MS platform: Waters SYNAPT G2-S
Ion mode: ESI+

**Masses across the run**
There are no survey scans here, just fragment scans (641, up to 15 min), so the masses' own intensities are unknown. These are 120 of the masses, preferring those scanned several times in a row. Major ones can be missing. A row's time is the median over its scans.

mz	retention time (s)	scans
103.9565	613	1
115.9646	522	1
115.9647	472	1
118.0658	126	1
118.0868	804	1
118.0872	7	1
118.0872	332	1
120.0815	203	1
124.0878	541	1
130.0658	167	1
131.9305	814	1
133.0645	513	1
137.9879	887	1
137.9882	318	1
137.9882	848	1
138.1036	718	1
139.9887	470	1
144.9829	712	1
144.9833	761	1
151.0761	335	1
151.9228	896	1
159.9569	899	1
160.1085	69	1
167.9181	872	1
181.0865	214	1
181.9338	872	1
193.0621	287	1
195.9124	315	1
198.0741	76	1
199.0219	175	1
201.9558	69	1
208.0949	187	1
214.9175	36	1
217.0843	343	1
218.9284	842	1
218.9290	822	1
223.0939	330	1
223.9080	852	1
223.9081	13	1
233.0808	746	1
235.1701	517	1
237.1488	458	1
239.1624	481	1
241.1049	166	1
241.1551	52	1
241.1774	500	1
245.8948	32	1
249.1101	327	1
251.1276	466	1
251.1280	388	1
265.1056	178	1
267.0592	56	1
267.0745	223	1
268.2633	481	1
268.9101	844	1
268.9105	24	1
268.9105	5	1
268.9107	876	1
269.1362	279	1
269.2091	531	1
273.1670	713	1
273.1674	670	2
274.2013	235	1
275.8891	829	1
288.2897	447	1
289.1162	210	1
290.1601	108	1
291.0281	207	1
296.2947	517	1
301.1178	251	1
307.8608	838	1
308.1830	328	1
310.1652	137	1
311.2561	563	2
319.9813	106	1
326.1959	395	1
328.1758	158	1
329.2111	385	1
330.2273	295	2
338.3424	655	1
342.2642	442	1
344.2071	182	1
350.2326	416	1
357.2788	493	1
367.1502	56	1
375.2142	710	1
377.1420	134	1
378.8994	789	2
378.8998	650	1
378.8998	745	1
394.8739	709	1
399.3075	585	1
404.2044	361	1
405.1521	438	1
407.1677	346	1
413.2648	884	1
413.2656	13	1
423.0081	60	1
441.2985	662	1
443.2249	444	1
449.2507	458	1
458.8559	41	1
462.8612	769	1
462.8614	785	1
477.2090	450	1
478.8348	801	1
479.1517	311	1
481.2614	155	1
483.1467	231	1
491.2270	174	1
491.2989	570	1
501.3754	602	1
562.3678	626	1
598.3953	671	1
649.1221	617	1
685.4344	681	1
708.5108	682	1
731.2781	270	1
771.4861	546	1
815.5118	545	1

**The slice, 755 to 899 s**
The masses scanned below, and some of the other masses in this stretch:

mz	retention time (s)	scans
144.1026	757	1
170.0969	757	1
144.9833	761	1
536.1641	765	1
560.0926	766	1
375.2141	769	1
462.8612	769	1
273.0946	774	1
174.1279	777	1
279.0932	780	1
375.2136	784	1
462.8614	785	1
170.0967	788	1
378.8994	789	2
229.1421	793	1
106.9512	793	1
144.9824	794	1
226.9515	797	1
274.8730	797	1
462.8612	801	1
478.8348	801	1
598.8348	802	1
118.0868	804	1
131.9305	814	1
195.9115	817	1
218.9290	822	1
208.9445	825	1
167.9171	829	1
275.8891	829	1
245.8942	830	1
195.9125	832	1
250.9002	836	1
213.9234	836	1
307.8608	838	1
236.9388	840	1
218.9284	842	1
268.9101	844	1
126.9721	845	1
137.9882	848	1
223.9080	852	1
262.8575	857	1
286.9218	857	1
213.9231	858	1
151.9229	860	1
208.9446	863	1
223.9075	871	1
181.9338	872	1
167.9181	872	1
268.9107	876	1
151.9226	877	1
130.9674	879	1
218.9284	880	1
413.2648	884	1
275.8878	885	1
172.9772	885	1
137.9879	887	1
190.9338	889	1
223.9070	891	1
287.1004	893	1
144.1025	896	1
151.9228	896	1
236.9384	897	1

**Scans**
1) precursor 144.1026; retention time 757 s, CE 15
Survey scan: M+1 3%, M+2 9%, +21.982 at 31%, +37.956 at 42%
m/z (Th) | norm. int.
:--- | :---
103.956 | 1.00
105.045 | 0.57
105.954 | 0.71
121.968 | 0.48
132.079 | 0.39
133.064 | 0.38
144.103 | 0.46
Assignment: The ion is C7H14NO2+. A better scan would help confirm this. Some main peaks are unassigned, so the spectrum may be mixed.

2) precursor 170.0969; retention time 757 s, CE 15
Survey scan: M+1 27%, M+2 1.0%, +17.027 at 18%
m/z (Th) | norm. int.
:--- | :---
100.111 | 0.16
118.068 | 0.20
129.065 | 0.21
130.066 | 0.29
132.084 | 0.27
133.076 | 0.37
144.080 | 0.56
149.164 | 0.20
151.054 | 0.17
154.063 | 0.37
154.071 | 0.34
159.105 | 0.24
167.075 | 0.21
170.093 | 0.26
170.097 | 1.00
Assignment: The ion is C12H12N+. A better scan would help confirm this. Some main peaks are unassigned, so the spectrum may be mixed.

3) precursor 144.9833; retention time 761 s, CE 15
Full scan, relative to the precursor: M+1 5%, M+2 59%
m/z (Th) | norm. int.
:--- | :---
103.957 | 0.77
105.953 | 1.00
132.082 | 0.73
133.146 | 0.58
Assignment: Ion formula probably C5H2N2NaS+. A better scan would help confirm this.

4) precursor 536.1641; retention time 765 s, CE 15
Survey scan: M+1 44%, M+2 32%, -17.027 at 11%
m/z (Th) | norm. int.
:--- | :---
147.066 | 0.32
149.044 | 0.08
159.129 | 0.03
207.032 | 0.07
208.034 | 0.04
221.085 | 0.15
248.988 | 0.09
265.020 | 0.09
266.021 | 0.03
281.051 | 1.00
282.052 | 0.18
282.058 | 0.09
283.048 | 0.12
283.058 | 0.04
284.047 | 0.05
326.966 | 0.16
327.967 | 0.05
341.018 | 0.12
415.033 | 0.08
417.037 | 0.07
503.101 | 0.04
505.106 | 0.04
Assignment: Likely siloxane background ion. Confidence 0.95.

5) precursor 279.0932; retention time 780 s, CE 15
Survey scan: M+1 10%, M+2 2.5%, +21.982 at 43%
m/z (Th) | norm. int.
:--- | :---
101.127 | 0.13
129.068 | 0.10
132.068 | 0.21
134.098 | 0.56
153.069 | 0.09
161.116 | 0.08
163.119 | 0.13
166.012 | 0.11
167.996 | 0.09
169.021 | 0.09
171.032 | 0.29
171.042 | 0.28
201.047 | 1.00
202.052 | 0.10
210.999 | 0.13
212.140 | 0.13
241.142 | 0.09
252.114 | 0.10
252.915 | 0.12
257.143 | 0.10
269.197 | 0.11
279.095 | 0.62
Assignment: [M+H]+ of C18H15OP; best candidate, uncertain: Triphenylphosphine oxide, O=P(c1ccccc1)(c1ccccc1)c1ccccc1. Some main peaks are unassigned, so the spectrum may be mixed.

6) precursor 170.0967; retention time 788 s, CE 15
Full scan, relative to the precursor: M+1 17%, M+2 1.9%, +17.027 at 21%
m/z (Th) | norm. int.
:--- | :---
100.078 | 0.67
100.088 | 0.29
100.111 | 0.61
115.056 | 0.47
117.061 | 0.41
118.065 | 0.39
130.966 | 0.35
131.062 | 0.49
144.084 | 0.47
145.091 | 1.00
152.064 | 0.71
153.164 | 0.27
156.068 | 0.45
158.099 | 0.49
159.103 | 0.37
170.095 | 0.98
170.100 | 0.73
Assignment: The ion is C12H12N+. A better scan would help confirm this. Some main peaks are unassigned, so the spectrum may be mixed.

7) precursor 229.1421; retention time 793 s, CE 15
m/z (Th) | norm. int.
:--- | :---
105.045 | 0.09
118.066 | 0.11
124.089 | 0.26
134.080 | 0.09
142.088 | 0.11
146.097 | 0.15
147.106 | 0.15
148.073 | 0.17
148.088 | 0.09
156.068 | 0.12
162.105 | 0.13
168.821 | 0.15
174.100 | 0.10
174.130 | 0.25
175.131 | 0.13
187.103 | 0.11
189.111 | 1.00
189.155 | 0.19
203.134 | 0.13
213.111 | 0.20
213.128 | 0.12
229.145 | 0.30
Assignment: By mass alone: 146.097 C10H12N+, 118.066 C8H8N+.

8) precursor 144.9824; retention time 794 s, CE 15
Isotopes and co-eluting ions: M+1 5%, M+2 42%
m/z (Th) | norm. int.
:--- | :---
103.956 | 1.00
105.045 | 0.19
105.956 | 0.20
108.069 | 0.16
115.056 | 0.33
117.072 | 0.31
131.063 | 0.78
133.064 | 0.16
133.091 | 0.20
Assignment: Likely inorganic or metal-containing ion. A better scan would help confirm this. Confidence 0.76.

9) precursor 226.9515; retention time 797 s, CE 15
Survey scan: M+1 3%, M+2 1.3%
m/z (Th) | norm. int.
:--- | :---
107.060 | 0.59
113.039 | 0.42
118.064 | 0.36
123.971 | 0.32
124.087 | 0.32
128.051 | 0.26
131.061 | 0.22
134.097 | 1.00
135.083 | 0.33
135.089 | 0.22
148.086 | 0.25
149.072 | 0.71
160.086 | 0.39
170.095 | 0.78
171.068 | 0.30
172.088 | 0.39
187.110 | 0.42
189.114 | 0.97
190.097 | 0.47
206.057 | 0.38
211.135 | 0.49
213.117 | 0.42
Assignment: Unknown.

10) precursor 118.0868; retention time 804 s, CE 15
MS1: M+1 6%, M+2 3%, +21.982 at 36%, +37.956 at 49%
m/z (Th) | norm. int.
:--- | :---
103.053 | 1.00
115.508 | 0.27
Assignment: Ion formula probably C5H12NO2+. A better scan would help confirm this. Some main peaks are unassigned, so the spectrum may be mixed.

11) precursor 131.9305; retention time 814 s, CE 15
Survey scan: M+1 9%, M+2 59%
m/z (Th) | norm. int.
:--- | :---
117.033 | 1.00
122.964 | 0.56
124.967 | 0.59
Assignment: Likely inorganic or metal-containing ion. A better scan would help confirm this. Confidence 0.78.

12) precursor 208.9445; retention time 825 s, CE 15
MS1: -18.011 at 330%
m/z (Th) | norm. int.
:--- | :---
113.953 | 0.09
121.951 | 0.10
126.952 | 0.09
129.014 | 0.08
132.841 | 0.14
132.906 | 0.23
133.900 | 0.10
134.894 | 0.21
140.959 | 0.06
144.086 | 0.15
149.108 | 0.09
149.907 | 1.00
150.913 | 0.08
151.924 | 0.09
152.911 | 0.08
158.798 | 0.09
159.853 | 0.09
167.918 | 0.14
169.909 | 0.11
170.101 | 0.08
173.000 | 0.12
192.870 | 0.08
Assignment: Likely inorganic or metal-containing ion. A better scan would help confirm this. Confidence 0.78.

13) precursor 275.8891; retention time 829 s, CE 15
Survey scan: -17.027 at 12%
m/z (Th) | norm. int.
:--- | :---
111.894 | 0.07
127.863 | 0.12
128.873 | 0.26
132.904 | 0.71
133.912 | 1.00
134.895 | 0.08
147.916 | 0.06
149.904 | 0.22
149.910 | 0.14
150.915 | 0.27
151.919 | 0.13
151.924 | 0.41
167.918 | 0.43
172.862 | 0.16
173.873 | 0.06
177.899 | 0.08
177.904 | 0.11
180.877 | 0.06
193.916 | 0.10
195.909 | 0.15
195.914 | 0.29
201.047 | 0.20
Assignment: Likely inorganic or metal-containing ion. Confidence 0.80.

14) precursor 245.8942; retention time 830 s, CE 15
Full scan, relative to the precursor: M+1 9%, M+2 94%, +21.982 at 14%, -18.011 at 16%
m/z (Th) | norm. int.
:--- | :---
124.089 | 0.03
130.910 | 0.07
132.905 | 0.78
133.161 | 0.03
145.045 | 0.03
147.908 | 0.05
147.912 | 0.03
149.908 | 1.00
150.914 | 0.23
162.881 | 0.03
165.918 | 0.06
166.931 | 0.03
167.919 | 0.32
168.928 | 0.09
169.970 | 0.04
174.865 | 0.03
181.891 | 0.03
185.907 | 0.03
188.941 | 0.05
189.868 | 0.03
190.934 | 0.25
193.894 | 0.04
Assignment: Likely inorganic or metal-containing ion. Confidence 0.80.

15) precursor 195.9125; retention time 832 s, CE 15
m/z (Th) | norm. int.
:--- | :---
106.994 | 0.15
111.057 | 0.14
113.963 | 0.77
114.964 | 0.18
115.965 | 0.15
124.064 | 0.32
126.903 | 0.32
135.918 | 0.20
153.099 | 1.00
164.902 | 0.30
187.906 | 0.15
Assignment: Likely inorganic or metal-containing ion. A better scan would help confirm this. Confidence 0.78.

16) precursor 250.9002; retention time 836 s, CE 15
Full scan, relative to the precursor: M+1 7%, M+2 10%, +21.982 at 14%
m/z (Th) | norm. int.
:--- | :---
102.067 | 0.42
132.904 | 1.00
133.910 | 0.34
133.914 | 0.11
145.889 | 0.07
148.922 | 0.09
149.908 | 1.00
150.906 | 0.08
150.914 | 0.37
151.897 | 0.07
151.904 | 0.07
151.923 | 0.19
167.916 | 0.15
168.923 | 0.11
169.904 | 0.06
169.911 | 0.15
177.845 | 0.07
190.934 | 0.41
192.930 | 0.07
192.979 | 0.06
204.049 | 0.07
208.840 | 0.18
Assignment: Likely inorganic or metal-containing ion. A better scan would help confirm this. Confidence 0.78.

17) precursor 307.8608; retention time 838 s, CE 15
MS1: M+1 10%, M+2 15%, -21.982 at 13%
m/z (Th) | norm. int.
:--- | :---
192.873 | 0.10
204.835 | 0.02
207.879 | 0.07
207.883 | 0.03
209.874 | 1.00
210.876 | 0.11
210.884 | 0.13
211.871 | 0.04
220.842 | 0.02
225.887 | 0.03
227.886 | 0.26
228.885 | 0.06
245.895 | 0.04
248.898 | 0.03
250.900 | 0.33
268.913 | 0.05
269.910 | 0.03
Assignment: Likely inorganic or metal-containing ion. Confidence 0.80.

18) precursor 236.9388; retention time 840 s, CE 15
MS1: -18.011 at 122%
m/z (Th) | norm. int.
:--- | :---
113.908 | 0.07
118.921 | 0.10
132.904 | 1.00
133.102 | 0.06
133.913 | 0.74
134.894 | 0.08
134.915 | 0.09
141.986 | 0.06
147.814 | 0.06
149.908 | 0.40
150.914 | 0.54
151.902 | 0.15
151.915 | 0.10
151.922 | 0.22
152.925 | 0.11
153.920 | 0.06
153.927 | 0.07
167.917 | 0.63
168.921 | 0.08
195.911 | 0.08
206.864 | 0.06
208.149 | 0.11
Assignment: Likely inorganic or metal-containing ion. Confidence 0.80.

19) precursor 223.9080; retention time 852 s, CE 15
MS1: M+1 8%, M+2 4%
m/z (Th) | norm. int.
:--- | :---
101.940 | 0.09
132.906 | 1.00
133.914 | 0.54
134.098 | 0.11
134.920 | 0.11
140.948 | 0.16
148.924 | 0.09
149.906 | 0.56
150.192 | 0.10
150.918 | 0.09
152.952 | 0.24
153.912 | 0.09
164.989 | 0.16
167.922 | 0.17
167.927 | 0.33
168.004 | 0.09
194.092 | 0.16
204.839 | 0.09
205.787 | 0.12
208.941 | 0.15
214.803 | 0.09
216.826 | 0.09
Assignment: Likely inorganic or metal-containing ion. A better scan would help confirm this. Confidence 0.78.

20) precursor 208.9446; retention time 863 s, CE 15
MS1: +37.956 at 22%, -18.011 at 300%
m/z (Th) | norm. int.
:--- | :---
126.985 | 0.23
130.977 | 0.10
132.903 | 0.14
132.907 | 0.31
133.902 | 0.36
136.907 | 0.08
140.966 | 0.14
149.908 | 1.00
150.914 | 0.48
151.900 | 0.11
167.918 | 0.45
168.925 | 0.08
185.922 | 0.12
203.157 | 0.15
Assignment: Likely inorganic or metal-containing ion. Confidence 0.80.

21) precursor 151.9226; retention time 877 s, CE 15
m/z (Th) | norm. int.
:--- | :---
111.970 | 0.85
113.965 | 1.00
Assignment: Likely inorganic or metal-containing ion. A better scan would help confirm this. Confidence 0.77.

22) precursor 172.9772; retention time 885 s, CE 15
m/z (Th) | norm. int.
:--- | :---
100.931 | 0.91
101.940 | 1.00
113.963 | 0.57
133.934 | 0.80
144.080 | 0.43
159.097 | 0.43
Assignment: Likely inorganic or metal-containing ion. A better scan would help confirm this. Confidence 0.78. The spectrum may be mixed.

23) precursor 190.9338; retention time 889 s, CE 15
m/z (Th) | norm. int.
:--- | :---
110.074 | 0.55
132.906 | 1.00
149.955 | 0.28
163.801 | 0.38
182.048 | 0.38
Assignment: Likely inorganic or metal-containing ion. A better scan would help confirm this. Confidence 0.78.

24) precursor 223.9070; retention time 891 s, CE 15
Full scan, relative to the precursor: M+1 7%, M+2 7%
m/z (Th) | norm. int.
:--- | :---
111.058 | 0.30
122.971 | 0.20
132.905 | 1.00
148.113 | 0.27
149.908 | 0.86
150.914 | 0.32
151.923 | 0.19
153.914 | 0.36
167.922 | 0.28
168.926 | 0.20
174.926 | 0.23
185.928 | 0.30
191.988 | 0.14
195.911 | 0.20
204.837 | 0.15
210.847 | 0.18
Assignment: Likely inorganic or metal-containing ion. A better scan would help confirm this. Confidence 0.78.

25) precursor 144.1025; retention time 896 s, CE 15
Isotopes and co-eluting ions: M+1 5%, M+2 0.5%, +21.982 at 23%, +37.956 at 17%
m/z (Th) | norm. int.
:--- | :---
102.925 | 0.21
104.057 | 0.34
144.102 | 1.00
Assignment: Ion formula probably C7H14NO2+. A better scan would help confirm this.

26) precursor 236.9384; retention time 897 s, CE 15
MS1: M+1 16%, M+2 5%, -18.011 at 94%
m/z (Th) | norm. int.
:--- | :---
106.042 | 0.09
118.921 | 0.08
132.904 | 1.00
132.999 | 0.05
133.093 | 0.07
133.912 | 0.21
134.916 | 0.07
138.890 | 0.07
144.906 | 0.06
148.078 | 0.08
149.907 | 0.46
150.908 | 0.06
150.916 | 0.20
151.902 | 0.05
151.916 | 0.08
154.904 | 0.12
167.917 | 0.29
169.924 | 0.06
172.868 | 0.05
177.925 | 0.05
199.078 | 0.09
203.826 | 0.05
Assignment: Likely inorganic or metal-containing ion. A better scan would help confirm this. Confidence 0.78.

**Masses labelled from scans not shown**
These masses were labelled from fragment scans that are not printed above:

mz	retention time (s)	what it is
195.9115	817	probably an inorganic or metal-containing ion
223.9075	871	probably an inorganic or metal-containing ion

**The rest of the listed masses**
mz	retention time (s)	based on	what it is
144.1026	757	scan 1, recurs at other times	probably C7H14NO2+ (the spectrum may be mixed) (perhaps background, or a peak's tail)
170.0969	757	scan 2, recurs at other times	probably C12H12N+ (the spectrum may be mixed) (perhaps background, or a peak's tail)
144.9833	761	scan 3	tentatively C5H2N2NaS+
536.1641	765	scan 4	probably a siloxane background ion
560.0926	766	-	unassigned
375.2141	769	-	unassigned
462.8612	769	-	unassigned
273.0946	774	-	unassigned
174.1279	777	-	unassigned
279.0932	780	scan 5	tentatively Triphenylphosphine oxide, C18H15OP [M+H]+ (the spectrum may be mixed), usually a lab contaminant
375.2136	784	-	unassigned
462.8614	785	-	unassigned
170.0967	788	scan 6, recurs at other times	probably C12H12N+ (the spectrum may be mixed) (perhaps background, or a peak's tail)
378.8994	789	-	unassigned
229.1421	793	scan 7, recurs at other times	unassigned (perhaps background, or a peak's tail)
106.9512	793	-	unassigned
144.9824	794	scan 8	probably an inorganic or metal-containing ion
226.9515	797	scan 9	unassigned
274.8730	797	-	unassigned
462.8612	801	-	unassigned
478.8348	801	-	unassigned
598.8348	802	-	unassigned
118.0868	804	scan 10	tentatively C5H12NO2+ (the spectrum may be mixed)
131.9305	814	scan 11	probably an inorganic or metal-containing ion
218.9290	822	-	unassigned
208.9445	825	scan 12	probably an inorganic or metal-containing ion
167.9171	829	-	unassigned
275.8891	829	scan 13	probably an inorganic or metal-containing ion
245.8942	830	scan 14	probably an inorganic or metal-containing ion
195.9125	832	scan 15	probably an inorganic or metal-containing ion
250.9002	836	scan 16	probably an inorganic or metal-containing ion
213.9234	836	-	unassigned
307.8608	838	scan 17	probably an inorganic or metal-containing ion
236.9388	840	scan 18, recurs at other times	probably an inorganic or metal-containing ion (perhaps background, or a peak's tail)
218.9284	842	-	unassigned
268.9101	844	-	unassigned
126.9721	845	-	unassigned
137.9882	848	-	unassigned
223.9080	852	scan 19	probably an inorganic or metal-containing ion
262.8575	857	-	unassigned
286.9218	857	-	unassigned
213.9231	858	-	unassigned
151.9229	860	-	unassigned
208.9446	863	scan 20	probably an inorganic or metal-containing ion
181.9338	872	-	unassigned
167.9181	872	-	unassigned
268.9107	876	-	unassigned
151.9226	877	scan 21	probably an inorganic or metal-containing ion
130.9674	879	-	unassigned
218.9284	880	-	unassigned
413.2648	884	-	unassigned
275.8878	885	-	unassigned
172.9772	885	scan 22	probably an inorganic or metal-containing ion
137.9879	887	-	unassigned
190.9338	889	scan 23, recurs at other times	probably an inorganic or metal-containing ion (perhaps background, or a peak's tail)
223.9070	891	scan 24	probably an inorganic or metal-containing ion
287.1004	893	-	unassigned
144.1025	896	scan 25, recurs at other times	tentatively C7H14NO2+ (perhaps background, or a peak's tail)
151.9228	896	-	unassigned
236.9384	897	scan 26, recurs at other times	probably an inorganic or metal-containing ion (perhaps background, or a peak's tail)